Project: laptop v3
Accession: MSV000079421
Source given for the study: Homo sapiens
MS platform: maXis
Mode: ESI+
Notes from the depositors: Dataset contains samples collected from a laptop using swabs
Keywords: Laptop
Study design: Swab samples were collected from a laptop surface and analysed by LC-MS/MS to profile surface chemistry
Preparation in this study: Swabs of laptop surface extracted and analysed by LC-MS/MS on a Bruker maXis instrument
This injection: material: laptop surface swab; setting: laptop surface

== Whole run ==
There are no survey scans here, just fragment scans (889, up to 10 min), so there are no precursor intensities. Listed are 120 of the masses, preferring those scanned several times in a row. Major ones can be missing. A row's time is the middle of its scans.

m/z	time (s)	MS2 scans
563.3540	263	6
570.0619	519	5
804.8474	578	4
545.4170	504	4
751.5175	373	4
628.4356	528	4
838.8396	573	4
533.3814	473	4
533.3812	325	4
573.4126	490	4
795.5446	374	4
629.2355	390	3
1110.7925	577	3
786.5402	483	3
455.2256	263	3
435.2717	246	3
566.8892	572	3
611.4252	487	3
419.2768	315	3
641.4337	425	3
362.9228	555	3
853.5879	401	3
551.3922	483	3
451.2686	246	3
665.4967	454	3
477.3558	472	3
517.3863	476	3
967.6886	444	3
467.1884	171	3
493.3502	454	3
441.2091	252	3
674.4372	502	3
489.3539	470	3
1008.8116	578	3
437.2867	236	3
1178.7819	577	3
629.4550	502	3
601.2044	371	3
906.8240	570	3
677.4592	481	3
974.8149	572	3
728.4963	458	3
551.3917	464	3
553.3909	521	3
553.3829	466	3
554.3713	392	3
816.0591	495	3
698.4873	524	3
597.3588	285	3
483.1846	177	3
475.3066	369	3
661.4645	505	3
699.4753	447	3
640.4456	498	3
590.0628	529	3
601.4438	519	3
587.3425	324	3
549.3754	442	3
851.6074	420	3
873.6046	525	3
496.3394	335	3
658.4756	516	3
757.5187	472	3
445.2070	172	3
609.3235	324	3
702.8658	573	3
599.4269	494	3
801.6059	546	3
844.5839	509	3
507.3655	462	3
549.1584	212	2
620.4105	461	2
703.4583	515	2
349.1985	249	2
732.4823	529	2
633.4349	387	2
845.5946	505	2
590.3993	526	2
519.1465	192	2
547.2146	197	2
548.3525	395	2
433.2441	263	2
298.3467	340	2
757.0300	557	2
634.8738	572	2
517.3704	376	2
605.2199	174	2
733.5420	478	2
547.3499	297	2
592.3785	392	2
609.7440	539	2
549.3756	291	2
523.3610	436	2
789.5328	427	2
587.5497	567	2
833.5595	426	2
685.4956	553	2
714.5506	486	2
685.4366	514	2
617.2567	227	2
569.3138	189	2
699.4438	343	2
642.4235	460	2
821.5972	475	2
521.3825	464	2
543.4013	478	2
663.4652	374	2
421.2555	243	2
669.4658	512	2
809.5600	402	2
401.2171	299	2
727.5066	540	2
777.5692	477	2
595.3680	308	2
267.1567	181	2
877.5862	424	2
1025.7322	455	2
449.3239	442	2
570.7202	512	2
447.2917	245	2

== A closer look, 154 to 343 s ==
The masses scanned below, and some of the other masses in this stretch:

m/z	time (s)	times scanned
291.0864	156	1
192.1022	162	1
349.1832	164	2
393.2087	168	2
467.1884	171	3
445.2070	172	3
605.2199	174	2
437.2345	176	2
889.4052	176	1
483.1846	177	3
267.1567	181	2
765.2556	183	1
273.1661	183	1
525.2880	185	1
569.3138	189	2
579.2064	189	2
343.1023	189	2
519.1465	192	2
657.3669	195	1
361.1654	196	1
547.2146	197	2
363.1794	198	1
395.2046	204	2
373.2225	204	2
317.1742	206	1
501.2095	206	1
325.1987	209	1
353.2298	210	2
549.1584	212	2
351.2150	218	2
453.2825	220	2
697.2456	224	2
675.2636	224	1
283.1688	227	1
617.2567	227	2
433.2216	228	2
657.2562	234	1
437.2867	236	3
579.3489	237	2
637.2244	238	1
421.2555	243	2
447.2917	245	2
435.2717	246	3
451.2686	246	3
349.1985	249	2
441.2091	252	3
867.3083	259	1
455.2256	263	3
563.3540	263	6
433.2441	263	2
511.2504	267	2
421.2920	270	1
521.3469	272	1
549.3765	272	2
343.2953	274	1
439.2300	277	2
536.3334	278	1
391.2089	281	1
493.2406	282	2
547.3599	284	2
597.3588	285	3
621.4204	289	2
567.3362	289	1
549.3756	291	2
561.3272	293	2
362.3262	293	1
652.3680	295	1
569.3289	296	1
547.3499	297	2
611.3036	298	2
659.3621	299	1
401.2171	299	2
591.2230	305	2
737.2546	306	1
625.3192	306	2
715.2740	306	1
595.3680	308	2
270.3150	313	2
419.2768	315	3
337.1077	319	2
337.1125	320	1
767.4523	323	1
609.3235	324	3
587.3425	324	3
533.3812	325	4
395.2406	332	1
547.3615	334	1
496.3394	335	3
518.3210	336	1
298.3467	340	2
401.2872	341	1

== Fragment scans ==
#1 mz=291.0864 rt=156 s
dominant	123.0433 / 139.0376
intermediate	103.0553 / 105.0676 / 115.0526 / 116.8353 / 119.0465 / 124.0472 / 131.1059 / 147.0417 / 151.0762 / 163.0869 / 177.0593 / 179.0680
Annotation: Tentatively epicatechin, Oc1cc(O)c2c(c1)OC(c1ccc(O)c(O)c1)C(O)C2 (C15H14O6, [M+H]+). Much of the strong signal is not assigned to this ion.

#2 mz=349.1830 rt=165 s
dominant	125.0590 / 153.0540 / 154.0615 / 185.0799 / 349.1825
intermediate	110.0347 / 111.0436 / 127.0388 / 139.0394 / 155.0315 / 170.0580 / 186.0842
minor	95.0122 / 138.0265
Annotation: Fragments with one fitting formula: 139.0394 C7H7O3+, 95.0122 C5H3O2+.

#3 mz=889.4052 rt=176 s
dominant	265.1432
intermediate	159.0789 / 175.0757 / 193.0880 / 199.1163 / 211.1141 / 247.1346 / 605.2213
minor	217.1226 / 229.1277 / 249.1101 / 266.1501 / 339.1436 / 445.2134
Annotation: Likely dihydrophaseic acid 4-O-glucoside, CC(C=CC1(O)C2(C)COC1(C)CC(OC1OC(CO)C(O)C(O)C1O)C2)=CC(=O)O or a close isomer (C21H32O10, [2M+H]+). This ion alone may not settle the call. (p = 0.72).
Assigned peaks: 175.0757 C11H11O2+ | 217.1226 C14H17O2+ | 265.1432 C15H21O4+ | 339.1436 C17H23O7+ | 445.2134 C32H29O2+

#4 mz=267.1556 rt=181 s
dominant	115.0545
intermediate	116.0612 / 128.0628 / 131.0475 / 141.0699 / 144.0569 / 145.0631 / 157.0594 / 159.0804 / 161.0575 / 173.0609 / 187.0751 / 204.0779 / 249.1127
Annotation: Ion formula probably C13H24NaO4+. This scan alone may not settle the call. Much of the strong signal is not assigned to this ion.

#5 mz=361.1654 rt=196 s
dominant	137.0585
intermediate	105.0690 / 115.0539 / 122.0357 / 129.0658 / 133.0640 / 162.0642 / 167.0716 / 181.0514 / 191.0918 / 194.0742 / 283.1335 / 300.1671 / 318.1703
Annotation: Ion formula C20H25O6+; adduct and structure open. This scan alone may not settle the call.

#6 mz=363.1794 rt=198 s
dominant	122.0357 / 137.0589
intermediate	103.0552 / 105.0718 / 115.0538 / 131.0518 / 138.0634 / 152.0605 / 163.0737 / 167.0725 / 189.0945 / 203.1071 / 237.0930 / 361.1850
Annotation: Tentatively Secoisolariciresinol, COc1cc(CC(CO)C(CO)Cc2ccc(O)c(OC)c2)ccc1O (C20H26O6, [M+H]+). Much of the strong signal is not assigned to this ion.

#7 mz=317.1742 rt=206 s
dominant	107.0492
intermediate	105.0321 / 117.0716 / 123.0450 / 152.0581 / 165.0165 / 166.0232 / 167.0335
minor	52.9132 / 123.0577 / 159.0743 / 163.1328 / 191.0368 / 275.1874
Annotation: C19H25O4+; most likely C19H24O4 as [M+H]+. No structure assigned. (p = 0.82).
Assigned peaks: 107.0492 C7H7O+ | 123.0450 C7H7O2+ (loss of C12H18O2) | 163.1328 C8H19O3+ (loss of C11H6O) | 167.0335 C8H7O4+ (loss of C11H18)

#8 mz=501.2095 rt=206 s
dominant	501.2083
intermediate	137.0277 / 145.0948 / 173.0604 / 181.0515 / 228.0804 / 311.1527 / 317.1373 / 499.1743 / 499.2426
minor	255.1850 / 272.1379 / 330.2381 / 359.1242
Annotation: Ion formula C25H34NaO9+; adduct and structure open. This ion alone may not settle the call.

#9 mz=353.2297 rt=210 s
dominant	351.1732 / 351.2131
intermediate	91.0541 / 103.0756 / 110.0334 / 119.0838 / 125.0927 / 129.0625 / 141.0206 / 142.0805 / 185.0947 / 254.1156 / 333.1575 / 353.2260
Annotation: Fragments with one fitting formula: 103.0756 C5H11O2+, 91.0541 C7H7+. Possible markers: 91.0541 (benzyl or tropylium).

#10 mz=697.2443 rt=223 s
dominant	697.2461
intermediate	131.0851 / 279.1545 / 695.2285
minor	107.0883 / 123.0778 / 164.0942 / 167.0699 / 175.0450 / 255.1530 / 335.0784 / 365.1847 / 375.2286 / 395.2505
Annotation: Ion formula probably C34H42NaO14+. This ion alone may not settle the call.

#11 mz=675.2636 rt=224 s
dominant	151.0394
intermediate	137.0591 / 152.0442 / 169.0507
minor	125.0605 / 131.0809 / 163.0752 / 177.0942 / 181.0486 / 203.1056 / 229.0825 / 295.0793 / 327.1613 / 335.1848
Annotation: [M+H]+ of C34H42O14; a weak lead is COc1cc(CC(CO)C(CO)Cc2ccc(OC3OC(COC(=O)c4ccc(O)c(OC)c4)C(O)C(O)C3O)c(OC)c2)ccc1O or something close to it. (p = 0.52).
Assigned peaks: 137.0591 C8H9O2+ | 151.0394 C8H7O3+ | 163.0752 C10H11O2+ | 181.0486 C9H9O4+ | 203.1056 C13H15O2+ | 295.0793 C14H15O7+ | 335.1848 C19H27O5+
Candidates for C34H42O14 [M+H]+, with the chance of each: COc1cc(CC(CO)C(CO)Cc2ccc(OC3OC(COC(=O)c4ccc(O)c(OC)c4)C(O)C(O)C3O)c(OC)c2)ccc1O 41% | none of these 59%

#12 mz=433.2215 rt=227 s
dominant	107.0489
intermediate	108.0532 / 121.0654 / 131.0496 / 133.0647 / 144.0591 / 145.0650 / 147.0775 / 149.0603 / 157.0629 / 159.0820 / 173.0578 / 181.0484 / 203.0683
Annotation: Ion formula probably C24H33O7+. This scan alone may not settle the call.

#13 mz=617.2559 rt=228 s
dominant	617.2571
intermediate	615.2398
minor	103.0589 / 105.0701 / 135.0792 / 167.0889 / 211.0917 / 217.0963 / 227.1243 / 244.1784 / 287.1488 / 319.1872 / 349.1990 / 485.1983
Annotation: Ion formula probably C30H42NaO12+. This scan alone may not settle the call.

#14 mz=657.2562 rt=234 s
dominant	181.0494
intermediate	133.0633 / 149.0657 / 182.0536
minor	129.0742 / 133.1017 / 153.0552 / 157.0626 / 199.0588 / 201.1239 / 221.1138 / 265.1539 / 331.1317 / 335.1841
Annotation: Ion formula probably C34H41O13+. (p = 0.83).
Assigned peaks: 133.1017 C10H13+ | 153.0552 C8H9O3+ | 181.0494 C9H9O4+ | 199.0588 C9H11O5+ | 331.1317 C22H19O3+ | 335.1841 C19H27O5+

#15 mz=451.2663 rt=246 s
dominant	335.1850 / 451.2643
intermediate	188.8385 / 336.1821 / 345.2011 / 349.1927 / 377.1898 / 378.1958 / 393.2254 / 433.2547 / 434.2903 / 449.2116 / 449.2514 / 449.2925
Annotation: Neutral losses: H2O to 433.2547. Tentative formulas, best first: C20H39N2O9+, score 0.10.

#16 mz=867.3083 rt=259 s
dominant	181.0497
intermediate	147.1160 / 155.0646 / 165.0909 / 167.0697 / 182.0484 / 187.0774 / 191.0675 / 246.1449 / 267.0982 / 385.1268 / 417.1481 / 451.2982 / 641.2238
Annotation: Fragments with one fitting formula: 147.1160 C11H15+.

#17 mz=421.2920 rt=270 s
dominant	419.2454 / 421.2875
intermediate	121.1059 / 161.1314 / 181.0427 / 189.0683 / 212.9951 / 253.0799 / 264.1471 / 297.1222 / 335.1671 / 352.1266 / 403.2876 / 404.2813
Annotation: Not annotated.

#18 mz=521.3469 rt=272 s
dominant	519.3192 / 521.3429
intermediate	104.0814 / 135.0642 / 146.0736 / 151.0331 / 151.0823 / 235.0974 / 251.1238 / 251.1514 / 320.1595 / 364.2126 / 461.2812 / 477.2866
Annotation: Fragments with one fitting formula: 104.0814 C3H10N3O+.

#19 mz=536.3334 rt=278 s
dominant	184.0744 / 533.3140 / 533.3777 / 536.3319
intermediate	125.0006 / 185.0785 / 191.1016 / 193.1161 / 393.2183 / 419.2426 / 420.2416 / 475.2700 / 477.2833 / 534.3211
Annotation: No annotation.

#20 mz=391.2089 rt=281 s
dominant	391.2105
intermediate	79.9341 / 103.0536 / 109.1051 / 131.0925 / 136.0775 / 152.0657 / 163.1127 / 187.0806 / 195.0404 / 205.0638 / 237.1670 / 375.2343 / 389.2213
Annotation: Ion formula probably C20H32NaO6+.

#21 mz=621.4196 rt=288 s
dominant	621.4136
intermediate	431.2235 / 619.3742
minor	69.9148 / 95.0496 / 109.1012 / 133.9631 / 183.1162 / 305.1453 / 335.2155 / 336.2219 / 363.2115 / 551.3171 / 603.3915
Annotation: Fragments with one fitting formula: 109.1012 C8H13+, 95.0496 C6H7O+.

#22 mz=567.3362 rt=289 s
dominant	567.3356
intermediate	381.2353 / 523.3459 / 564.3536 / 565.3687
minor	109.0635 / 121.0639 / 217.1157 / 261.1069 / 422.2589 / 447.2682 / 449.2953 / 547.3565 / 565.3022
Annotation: Neutral losses: CO2 to 523.3459.

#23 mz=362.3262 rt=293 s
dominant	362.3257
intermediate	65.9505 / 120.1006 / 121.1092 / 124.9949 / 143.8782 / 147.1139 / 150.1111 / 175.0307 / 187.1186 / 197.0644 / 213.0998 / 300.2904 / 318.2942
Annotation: Ion formula probably C20H44NO4+.

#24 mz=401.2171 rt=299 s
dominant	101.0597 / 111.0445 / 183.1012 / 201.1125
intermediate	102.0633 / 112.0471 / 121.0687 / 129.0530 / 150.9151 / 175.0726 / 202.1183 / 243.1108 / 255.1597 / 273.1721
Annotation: Ion formula probably C20H33O8+. (p = 0.75).
Assigned peaks: 101.0597 C5H9O2+ | 111.0445 C6H7O2+ | 183.1012 C10H15O3+ | 201.1125 C10H17O4+ | 255.1597 C14H23O4+ (loss of C6H10O4)

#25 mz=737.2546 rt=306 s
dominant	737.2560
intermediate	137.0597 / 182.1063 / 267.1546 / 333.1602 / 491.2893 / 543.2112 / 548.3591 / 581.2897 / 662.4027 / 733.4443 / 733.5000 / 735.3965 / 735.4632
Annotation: Ion formula probably C40H42NaO12+. This scan alone may not settle the call.

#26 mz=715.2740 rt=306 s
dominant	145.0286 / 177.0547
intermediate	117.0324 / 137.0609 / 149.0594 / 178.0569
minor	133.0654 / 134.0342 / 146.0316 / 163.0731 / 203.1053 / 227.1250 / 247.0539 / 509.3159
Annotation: C40H43O12+; most likely C40H42O12 as [M+H]+. No structure assigned. (p = 0.84). Likely class: Dibenzylbutane lignans.
Assigned peaks: 117.0324 C8H5O+ | 133.0654 C9H9O+ | 145.0286 C9H5O2+ | 149.0594 C9H9O2+ | 177.0547 C10H9O3+ | 203.1053 C13H15O2+

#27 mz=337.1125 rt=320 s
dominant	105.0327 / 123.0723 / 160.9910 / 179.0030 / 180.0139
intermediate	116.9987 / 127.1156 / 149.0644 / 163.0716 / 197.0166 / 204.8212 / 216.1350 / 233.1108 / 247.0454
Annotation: No annotation.

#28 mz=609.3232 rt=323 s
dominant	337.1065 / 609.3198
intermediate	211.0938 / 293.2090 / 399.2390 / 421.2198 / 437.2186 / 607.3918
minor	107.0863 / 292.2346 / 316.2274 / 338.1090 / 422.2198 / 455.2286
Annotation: Fragments with one fitting formula: 107.0863 C8H11+.

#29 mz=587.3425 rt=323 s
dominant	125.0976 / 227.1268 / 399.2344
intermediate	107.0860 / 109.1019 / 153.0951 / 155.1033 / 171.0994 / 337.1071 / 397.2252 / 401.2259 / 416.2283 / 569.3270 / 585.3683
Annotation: Ion formula probably C30H51O11+. The call may need more than this one scan.

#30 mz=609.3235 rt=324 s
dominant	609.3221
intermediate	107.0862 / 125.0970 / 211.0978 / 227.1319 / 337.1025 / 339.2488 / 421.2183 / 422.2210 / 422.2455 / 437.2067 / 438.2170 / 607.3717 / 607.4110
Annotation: Fragments with one fitting formula: 125.0970 C8H13O+, 107.0862 C8H11+.

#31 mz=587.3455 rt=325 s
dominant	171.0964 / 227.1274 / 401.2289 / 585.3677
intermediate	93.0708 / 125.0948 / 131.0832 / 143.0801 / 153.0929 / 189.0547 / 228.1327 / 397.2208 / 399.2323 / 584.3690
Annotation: Fragments with one fitting formula: 93.0708 C7H9+.

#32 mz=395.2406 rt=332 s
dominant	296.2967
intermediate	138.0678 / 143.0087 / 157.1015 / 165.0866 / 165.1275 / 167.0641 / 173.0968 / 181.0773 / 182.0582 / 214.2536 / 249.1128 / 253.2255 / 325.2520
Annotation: Fragments with one fitting formula: 157.1015 C12H13+.

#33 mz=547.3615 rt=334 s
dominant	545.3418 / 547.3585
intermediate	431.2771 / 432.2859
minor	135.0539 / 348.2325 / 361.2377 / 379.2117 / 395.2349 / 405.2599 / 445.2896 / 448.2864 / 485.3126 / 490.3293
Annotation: No annotation.

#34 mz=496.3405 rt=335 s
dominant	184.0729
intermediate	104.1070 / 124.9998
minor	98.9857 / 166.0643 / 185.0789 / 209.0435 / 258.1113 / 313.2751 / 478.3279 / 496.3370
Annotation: [M+H]+ of LPC 16:0, C24H50NO7P (rule-based lipid annotation). Branching and the place of the chain on the backbone are not determined.
Assigned peaks: 104.1070 C5H14NO+ | 124.9998 C2H6O4P+ | 166.0643 C12H8N+ | 184.0729 C5H15NO4P+ | 313.2751 C19H37O3+ (loss of C5H14NO4P) | 478.3279 C24H49NO6P+ (loss of H2O)

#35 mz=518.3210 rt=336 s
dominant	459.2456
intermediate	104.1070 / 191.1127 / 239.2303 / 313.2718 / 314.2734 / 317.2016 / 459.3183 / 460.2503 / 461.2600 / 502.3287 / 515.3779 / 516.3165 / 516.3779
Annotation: Appears at about the same time as scan 34, and the two masses fit one molecule, C24H50NO7P, as [M+H]+ there and [M+Na]+ here. Tentatively the lipid LPC 16:0 (C24H50NO7P, [M+Na]+). (p = 0.58).
Assigned peaks: 104.1070 C5H14NO+ | 313.2718 C19H37O3+ | 459.2456 C21H41NaO7P+ (loss of C3H9N)

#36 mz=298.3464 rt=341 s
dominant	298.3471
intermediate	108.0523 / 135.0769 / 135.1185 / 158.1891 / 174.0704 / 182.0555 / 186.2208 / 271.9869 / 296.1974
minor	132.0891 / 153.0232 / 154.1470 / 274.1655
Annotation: Ion formula C20H44N+; adduct and structure open.

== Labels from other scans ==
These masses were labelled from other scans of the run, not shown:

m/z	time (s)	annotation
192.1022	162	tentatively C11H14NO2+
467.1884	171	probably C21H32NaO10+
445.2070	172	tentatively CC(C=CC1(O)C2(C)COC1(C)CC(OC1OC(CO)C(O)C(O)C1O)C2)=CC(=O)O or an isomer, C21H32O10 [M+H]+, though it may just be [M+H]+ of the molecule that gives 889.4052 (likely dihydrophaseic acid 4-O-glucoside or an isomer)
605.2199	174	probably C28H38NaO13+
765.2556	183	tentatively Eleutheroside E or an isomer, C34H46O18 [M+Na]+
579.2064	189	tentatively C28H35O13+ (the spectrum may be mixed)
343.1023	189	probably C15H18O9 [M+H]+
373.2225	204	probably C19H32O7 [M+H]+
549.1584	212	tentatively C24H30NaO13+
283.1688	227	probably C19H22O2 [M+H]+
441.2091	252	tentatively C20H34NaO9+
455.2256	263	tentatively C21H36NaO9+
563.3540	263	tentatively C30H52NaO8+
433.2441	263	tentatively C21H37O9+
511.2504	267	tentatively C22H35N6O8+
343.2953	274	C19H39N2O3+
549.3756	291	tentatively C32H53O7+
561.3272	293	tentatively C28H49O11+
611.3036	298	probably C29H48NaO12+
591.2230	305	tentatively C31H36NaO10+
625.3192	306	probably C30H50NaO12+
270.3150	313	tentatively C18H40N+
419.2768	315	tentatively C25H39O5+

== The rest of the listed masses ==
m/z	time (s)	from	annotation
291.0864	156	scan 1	tentatively epicatechin, C15H14O6 [M+H]+ (the spectrum may be mixed)
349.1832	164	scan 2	unknown
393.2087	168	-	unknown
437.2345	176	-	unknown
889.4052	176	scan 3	likely dihydrophaseic acid 4-O-glucoside or an isomer, C21H32O10 [2M+H]+
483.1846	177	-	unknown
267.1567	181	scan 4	tentatively C13H24NaO4+ (the spectrum may be mixed)
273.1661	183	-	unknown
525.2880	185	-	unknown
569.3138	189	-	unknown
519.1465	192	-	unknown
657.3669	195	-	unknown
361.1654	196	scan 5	probably C20H25O6+
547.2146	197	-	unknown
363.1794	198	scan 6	tentatively Secoisolariciresinol, C20H26O6 [M+H]+ (the spectrum may be mixed)
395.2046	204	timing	probably [M+Na]+ of the molecule that gives 373.2225 (C19H32O7)
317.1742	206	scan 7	probably C19H24O4 [M+H]+
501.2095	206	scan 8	probably C25H34NaO9+
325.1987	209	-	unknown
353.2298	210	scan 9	unknown
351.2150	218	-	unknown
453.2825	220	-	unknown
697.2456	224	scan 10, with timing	probably [M+Na]+ of the molecule that gives 675.2636 (C34H42O14)
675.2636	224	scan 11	tentatively COc1cc(CC(CO)C(CO)Cc2ccc(OC3OC(COC(=O)c4ccc(O)c(OC)c4)C(O)C(O)C3O)c(OC)c2)ccc1O or an isomer, C34H42O14 [M+H]+
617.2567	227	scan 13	tentatively C30H42NaO12+
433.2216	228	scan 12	tentatively C24H33O7+
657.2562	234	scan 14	tentatively C34H41O13+
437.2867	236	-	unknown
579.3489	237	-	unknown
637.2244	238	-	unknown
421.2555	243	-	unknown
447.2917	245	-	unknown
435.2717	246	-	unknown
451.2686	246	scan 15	unknown
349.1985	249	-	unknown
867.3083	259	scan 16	unknown
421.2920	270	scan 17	unknown
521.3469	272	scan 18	unknown
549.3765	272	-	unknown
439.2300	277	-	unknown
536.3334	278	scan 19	unknown
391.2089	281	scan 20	tentatively C20H32NaO6+
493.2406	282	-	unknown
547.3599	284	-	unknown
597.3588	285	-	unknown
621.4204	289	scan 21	unknown
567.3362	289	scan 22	unknown
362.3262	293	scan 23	tentatively C20H44NO4+
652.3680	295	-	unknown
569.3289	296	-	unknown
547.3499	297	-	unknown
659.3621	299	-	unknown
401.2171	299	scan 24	tentatively C20H33O8+
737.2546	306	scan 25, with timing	probably [M+Na]+ of the molecule that gives 715.2740 (C40H42O12)
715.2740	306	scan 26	probably C40H42O12 [M+H]+
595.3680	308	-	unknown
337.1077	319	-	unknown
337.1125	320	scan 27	unknown
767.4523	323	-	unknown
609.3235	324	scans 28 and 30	unknown
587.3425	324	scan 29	tentatively C30H51O11+
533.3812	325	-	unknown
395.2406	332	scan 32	unknown
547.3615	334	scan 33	unknown
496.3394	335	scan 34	LPC 16:0, C24H50NO7P [M+H]+
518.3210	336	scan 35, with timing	probably [M+Na]+ of the molecule that gives 496.3394 (LPC 16:0)
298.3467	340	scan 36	probably C20H44N+
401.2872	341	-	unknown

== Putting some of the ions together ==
- At 204 s, 2 masses probably come from one molecule, C19H32O7: 373.2225 [M+H]+ and 395.2046 [M+Na]+.
- At 224 s, 2 masses probably come from one molecule, tentatively COc1cc(CC(CO)C(CO)Cc2ccc(OC3OC(COC(=O)c4ccc(O)c(OC)c4)C(O)C(O)C3O)c(OC)c2)ccc1O or an isomer (C34H42O14): 675.2636 [M+H]+ and 697.2456 [M+Na]+.
- At 306 s, 2 masses probably come from one molecule, C40H42O12: 715.2740 [M+H]+ and 737.2546 [M+Na]+.
- At 335 s, 2 masses probably come from one molecule, LPC 16:0 (C24H50NO7P): 496.3394 [M+H]+ and 518.3210 [M+Na]+.